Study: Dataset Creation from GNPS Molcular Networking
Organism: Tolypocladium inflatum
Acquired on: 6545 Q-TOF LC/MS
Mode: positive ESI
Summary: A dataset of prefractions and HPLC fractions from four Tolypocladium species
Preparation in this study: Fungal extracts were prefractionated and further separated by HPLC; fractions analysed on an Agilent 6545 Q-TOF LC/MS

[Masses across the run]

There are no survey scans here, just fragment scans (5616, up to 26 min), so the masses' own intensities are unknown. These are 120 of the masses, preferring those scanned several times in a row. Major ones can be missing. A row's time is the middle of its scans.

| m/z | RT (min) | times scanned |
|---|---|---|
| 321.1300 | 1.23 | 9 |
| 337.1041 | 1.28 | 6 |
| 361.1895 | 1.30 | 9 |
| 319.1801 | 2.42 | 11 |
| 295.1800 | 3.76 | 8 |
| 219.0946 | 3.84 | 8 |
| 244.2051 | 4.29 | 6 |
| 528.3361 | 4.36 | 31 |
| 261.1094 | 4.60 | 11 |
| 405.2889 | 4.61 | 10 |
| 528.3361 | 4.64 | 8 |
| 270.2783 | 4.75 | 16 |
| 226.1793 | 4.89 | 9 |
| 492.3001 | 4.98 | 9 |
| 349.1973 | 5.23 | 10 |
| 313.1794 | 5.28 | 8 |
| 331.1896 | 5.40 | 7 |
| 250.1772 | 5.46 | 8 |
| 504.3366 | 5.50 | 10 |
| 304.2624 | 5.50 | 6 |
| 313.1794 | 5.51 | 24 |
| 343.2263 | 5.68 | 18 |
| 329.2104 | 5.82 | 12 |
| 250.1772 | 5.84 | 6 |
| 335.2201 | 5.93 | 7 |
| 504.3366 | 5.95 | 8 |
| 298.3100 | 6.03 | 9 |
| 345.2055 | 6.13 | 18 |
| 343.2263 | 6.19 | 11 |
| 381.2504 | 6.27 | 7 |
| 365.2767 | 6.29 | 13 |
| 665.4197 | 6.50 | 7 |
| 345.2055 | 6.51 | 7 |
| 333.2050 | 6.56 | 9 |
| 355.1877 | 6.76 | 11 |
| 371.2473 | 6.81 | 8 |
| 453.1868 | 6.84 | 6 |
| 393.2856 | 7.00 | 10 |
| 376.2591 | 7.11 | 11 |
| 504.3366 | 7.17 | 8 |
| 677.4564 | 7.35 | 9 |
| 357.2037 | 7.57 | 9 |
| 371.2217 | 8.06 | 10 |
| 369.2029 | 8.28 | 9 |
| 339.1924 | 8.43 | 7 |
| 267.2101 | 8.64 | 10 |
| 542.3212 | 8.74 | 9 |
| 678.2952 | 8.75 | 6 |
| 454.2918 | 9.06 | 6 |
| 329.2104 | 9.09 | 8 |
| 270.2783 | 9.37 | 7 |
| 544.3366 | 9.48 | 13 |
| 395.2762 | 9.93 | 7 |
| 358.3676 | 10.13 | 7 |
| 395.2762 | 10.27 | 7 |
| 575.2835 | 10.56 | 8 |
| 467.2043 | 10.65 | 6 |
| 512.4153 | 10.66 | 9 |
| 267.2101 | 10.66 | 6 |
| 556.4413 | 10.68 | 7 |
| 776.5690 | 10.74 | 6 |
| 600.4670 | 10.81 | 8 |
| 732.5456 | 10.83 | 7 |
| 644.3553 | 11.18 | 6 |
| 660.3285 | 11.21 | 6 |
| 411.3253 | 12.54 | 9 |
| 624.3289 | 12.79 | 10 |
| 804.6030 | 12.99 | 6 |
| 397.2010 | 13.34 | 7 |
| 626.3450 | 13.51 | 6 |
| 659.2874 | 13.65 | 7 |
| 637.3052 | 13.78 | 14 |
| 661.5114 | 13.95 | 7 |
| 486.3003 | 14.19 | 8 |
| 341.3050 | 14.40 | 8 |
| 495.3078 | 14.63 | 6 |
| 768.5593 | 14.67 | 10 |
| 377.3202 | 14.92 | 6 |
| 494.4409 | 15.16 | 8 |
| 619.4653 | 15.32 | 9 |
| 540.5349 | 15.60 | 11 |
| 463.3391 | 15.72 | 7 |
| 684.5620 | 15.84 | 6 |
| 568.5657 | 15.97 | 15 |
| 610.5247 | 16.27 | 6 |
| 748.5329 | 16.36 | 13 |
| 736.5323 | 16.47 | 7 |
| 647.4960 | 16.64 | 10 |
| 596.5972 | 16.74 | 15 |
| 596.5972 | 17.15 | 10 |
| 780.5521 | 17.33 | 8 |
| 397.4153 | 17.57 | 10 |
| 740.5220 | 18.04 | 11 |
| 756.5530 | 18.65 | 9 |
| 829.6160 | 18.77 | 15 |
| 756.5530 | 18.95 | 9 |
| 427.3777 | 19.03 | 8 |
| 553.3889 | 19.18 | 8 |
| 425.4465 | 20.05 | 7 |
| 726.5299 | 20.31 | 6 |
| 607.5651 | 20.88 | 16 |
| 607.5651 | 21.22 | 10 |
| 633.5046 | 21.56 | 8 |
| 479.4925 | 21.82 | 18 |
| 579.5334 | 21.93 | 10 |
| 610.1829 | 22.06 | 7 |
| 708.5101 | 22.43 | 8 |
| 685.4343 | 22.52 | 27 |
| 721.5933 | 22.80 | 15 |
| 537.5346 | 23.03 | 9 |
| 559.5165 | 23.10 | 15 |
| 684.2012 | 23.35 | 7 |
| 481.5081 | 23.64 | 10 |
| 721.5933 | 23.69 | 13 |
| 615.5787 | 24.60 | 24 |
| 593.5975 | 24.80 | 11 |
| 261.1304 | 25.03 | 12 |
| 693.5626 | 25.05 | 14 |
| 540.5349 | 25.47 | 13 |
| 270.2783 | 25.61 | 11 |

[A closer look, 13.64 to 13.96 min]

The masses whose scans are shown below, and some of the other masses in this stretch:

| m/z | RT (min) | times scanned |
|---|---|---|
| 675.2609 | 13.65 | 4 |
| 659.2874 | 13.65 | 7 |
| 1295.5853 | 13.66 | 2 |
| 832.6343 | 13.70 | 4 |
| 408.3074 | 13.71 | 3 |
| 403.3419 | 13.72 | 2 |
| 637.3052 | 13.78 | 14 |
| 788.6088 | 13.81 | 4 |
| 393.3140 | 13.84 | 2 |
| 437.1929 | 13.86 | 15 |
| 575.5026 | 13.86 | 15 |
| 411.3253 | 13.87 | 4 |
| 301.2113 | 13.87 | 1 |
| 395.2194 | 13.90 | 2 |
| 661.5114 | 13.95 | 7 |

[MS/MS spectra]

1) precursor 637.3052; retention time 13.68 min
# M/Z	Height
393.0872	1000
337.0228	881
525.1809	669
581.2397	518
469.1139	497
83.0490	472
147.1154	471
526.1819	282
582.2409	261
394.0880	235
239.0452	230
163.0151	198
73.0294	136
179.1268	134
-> Tentative composition C33H51O8P2+.

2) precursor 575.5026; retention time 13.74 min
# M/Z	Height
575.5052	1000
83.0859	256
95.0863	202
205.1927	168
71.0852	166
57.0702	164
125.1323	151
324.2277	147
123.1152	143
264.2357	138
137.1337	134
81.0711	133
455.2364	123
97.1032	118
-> Composition C37H67O4+; not identified further.

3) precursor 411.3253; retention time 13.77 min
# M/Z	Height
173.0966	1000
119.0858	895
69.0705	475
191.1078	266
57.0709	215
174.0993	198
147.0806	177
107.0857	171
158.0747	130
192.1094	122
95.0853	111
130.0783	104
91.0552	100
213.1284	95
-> Composition C28H43O2+; not identified further. This scan alone may not settle the call. Estimated probability 0.95.

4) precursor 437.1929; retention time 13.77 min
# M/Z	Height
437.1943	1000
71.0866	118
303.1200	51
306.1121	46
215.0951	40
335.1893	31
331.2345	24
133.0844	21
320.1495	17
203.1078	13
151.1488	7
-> Tentative composition C24H30NaO6+. Another ion of the same compound would help confirm this.

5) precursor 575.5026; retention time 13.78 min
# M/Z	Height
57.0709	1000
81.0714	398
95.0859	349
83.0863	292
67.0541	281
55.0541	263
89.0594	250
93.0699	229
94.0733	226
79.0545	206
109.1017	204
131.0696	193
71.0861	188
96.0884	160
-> Tentative composition C37H67O4+. Estimated probability 0.55.

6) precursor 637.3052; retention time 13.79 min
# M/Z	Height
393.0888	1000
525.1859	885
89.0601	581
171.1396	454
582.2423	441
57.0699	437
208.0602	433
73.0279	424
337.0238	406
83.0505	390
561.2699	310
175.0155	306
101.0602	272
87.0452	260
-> [M+Na]+ of C37H43FN2O5; best candidate, uncertain: CC(C)c1c(C(=O)Nc2ccccc2)c(-c2ccccc2)c(-c2ccc(F)cc2)n1CCC(O)CC(O)CC(=O)OC(C)(C)C. This scan alone may not settle the call. Estimated probability 0.62.
Structure candidates for C37H43FN2O5 [M+Na]+, most likely first: CC(C)c1c(C(=O)Nc2ccccc2)c(-c2ccccc2)c(-c2ccc(F)cc2)n1CCC(O)CC(O)CC(=O)OC(C)(C)C, p=0.62 | other, p=0.38

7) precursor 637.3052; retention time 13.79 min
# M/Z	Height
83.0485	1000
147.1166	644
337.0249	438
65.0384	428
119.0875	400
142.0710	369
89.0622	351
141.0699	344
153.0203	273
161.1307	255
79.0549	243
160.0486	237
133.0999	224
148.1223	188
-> [M+Na]+ of C37H43FN2O5; best candidate, uncertain: CC(C)c1c(C(=O)Nc2ccccc2)c(-c2ccccc2)c(-c2ccc(F)cc2)n1CCC(O)CC(O)CC(=O)OC(C)(C)C. This scan alone may not settle the call. Estimated probability 0.64.
Structure candidates for C37H43FN2O5 [M+Na]+, most likely first: CC(C)c1c(C(=O)Nc2ccccc2)c(-c2ccccc2)c(-c2ccc(F)cc2)n1CCC(O)CC(O)CC(=O)OC(C)(C)C, p=0.64 | other, p=0.36

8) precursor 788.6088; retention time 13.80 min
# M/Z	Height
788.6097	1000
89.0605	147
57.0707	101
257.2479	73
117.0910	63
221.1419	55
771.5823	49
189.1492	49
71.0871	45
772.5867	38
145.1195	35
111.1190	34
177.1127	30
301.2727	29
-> Mass differences fit NH3 to 771.5823. C40H86NO13+; most likely C40H82O13 as [M+NH4]+. No structure assigned. Estimated probability 0.74.
Structure candidates for C40H82O13 [M+NH4]+, most likely first: CCCCCCCCCCCCCCCCOCCOCCOCCOCCOCCOCCOCCOCCOCCOCCOCCOCCO, p=0.45 | CCCCCCCCCCCCOCCOCCOCCOCCOCCOCCOCCOCCOCCOCCOCCOCCOCCCC, p=0.09 | CCCCCCCCOCCOCCOCCOCCOCCOCCOCCOCCOCCOCCOCCOCCOCCCCCCCC, p=0.04 | other, p=0.42

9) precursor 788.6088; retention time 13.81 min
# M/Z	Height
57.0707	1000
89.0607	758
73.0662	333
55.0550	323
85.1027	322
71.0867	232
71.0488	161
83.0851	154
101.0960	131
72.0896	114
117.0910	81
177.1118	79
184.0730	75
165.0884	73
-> Tentatively CCCCCCCCCCCCCCCCOCCOCCOCCOCCOCCOCCOCCOCCOCCOCCOCCOCCO or a related isomer (C40H82O13, [M+NH4]+). This scan alone may not settle the call. Estimated probability 0.52.

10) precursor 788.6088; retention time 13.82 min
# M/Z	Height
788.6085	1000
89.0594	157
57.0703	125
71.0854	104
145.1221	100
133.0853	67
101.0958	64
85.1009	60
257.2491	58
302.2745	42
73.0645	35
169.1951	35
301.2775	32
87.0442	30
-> C40H86NO13+; most likely C40H82O13 as [M+NH4]+. No structure assigned. Estimated probability 0.74. Class: Organooxygen compounds.
Structure candidates for C40H82O13 [M+NH4]+, most likely first: CCCCCCCCCCCCCCCCOCCOCCOCCOCCOCCOCCOCCOCCOCCOCCOCCOCCO, p=0.38 | CCCCCCCCCCCCOCCOCCOCCOCCOCCOCCOCCOCCOCCOCCOCCOCCOCCCC, p=0.12 | other, p=0.50

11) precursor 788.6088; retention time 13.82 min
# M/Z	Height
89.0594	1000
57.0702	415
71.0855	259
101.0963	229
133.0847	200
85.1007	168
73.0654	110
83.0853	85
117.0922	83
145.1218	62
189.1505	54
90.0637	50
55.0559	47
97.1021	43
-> Tentatively CCCCCCCCCCCCCCCCOCCOCCOCCOCCOCCOCCOCCOCCOCCOCCOCCOCCO or a related isomer (C40H82O13, [M+NH4]+). Estimated probability 0.51. Class: Organooxygen compounds.

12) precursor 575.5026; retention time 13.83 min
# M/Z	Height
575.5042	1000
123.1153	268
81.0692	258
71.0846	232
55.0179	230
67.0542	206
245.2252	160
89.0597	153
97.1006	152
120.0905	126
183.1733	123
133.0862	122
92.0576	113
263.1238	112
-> Tentative composition C37H67O4+. Estimated probability 0.86.

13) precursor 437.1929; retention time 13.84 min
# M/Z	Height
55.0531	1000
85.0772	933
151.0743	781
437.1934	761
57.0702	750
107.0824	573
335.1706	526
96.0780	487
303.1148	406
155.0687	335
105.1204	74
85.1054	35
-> Tentative composition C24H30NaO6+. This scan alone may not settle the call.

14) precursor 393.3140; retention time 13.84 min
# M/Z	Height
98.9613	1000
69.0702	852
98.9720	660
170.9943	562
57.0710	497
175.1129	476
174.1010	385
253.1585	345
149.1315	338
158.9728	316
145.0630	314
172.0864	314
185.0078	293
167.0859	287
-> Tentative composition C28H41O+. Another ion of the same compound would help confirm this. Much of the strong signal is not assigned to this ion.

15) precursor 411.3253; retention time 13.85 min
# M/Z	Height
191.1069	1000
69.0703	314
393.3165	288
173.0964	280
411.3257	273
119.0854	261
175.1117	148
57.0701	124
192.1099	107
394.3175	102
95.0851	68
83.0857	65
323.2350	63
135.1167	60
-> C28H43O2+; most likely C28H42O2 as [M+H]+. No structure assigned. Estimated probability 0.80. Class: Steroids and steroid derivatives.
Structure candidates, most likely first: C=C(CCC(C)C1CCC2C3=C(CCC21C)C1(C)CCC(O)CC1=CC3=O)C(C)C as [M+H]+ (in silico), p=0.12 | Ergosterol peroxide, CC(C)C(C)C=CC(C)C1CCC2C1(C)CCC1C23C=CC2(CC(O)CCC12C)OO3 as [M+H-H2O]+, p=0.03 | other, p=0.85

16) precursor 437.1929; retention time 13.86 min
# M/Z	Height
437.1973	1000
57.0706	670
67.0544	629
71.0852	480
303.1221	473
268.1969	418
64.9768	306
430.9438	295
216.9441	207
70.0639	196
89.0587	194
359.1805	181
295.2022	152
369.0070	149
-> Low-mass fragments fit 71.0852 C5H11+, 67.0544 C5H7+.

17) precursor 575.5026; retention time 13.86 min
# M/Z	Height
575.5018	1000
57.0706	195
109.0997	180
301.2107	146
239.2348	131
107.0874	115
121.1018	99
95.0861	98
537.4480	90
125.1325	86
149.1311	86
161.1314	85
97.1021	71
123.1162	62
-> Tentative composition C37H67O4+.

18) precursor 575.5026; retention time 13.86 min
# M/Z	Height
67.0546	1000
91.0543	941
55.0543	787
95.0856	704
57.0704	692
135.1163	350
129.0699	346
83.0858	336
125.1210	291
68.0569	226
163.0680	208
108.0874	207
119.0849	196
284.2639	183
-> Tentative composition C37H67O4+. Estimated probability 0.73.

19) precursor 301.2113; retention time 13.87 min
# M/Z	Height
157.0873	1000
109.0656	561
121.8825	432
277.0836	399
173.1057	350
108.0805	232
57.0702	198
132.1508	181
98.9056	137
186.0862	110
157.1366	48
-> Low-mass fragments fit 108.0805 C7H10N+, 57.0702 C4H9+.

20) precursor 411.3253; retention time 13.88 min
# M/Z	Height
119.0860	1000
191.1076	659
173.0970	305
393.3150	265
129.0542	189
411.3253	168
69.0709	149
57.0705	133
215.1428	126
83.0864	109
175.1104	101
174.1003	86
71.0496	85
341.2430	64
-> Mass differences fit H2O to 393.3150. Composition C28H43O2+; not identified further. Estimated probability 0.92.

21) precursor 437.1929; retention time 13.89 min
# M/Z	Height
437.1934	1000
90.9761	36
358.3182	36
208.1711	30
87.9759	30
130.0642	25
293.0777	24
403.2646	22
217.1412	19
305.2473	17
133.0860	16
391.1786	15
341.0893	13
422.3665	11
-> Tentative composition C24H30NaO6+. This scan alone may not settle the call.

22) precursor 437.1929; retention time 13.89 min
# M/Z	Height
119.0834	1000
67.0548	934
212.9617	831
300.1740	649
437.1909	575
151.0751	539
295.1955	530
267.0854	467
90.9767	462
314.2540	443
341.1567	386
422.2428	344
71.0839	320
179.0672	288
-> Tentative composition C24H30NaO6+. This scan alone may not settle the call.

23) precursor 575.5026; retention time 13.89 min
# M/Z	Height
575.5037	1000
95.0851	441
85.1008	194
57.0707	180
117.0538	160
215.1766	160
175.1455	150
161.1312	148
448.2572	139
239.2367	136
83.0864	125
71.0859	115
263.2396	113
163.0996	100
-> Tentative composition C37H67O4+. Estimated probability 0.80.

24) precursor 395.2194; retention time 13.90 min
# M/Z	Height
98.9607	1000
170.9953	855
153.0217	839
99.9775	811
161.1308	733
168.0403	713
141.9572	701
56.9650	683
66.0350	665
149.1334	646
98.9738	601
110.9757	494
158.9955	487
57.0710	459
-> Low-mass fragments fit 168.0403 C6H6N3O3+.

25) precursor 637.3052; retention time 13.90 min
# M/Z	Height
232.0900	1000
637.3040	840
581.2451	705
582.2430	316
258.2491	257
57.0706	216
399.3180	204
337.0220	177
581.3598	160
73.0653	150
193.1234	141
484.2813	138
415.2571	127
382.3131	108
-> Tentative composition C37H43FN2NaO5+. This scan alone may not settle the call.

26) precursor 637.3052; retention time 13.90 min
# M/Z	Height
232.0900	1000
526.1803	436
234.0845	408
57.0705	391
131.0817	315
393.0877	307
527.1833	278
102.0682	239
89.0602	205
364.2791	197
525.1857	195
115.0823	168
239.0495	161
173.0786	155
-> [M+Na]+ of C37H43FN2O5; best candidate, uncertain: CC(C)c1c(C(=O)Nc2ccccc2)c(-c2ccccc2)c(-c2ccc(F)cc2)n1CCC(O)CC(O)CC(=O)OC(C)(C)C. This scan alone may not settle the call. Estimated probability 0.59.
Structure candidates for C37H43FN2O5 [M+Na]+, most likely first: CC(C)c1c(C(=O)Nc2ccccc2)c(-c2ccccc2)c(-c2ccc(F)cc2)n1CCC(O)CC(O)CC(=O)OC(C)(C)C, p=0.59 | other, p=0.41

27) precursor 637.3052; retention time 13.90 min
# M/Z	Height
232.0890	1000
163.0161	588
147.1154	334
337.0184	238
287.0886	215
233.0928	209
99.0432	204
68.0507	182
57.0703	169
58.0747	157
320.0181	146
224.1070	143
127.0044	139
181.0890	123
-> Tentative composition C33H51O8P2+. This scan alone may not settle the call.

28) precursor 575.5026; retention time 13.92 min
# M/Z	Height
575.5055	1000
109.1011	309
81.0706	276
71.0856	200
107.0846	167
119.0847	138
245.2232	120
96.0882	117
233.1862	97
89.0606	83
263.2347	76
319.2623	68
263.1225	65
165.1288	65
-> Composition C37H67O4+; not identified further.

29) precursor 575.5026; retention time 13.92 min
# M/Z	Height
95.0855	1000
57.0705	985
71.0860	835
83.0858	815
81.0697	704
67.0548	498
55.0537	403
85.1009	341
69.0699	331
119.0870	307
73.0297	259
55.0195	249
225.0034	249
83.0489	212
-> C37H67O4+; most likely C37H68O5 as [M+H-H2O]+. No structure assigned. Estimated probability 0.89. Class: Glycerolipids.

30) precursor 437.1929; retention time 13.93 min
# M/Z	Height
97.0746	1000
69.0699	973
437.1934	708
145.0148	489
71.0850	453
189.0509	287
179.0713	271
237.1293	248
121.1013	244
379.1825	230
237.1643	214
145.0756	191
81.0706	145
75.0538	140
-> Tentative composition C24H30NaO6+. This scan alone may not settle the call.

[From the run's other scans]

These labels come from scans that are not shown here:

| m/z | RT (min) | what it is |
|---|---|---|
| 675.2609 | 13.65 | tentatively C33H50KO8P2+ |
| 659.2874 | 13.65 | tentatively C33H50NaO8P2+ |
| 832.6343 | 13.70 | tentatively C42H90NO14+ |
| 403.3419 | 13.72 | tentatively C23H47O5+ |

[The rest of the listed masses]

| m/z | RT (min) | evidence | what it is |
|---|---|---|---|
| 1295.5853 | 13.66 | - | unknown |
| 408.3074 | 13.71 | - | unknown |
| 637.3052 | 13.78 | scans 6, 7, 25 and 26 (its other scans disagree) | tentatively CC(C)c1c(C(=O)Nc2ccccc2)c(-c2ccccc2)c(-c2ccc(F)cc2)n1CCC(O)CC(O)CC(=O)OC(C)(C)C, C37H43FN2O5 [M+Na]+ |
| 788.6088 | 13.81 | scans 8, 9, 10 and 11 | tentatively CCCCCCCCCCCCCCCCOCCOCCOCCOCCOCCOCCOCCOCCOCCOCCOCCOCCO or an isomer, C40H82O13 [M+NH4]+, usually a lab contaminant |
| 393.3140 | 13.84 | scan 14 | tentatively C28H41O+ (the spectrum may be mixed) |
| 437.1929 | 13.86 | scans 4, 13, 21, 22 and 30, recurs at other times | tentatively C24H30NaO6+ (perhaps background, or a peak's tail) |
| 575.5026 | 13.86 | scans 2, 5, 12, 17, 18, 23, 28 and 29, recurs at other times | probably C37H68O5 [M+H-H2O]+ (perhaps background, or a peak's tail) |
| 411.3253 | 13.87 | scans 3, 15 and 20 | probably C28H42O2 [M+H]+ |
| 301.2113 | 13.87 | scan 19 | unknown |
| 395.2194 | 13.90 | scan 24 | unknown |
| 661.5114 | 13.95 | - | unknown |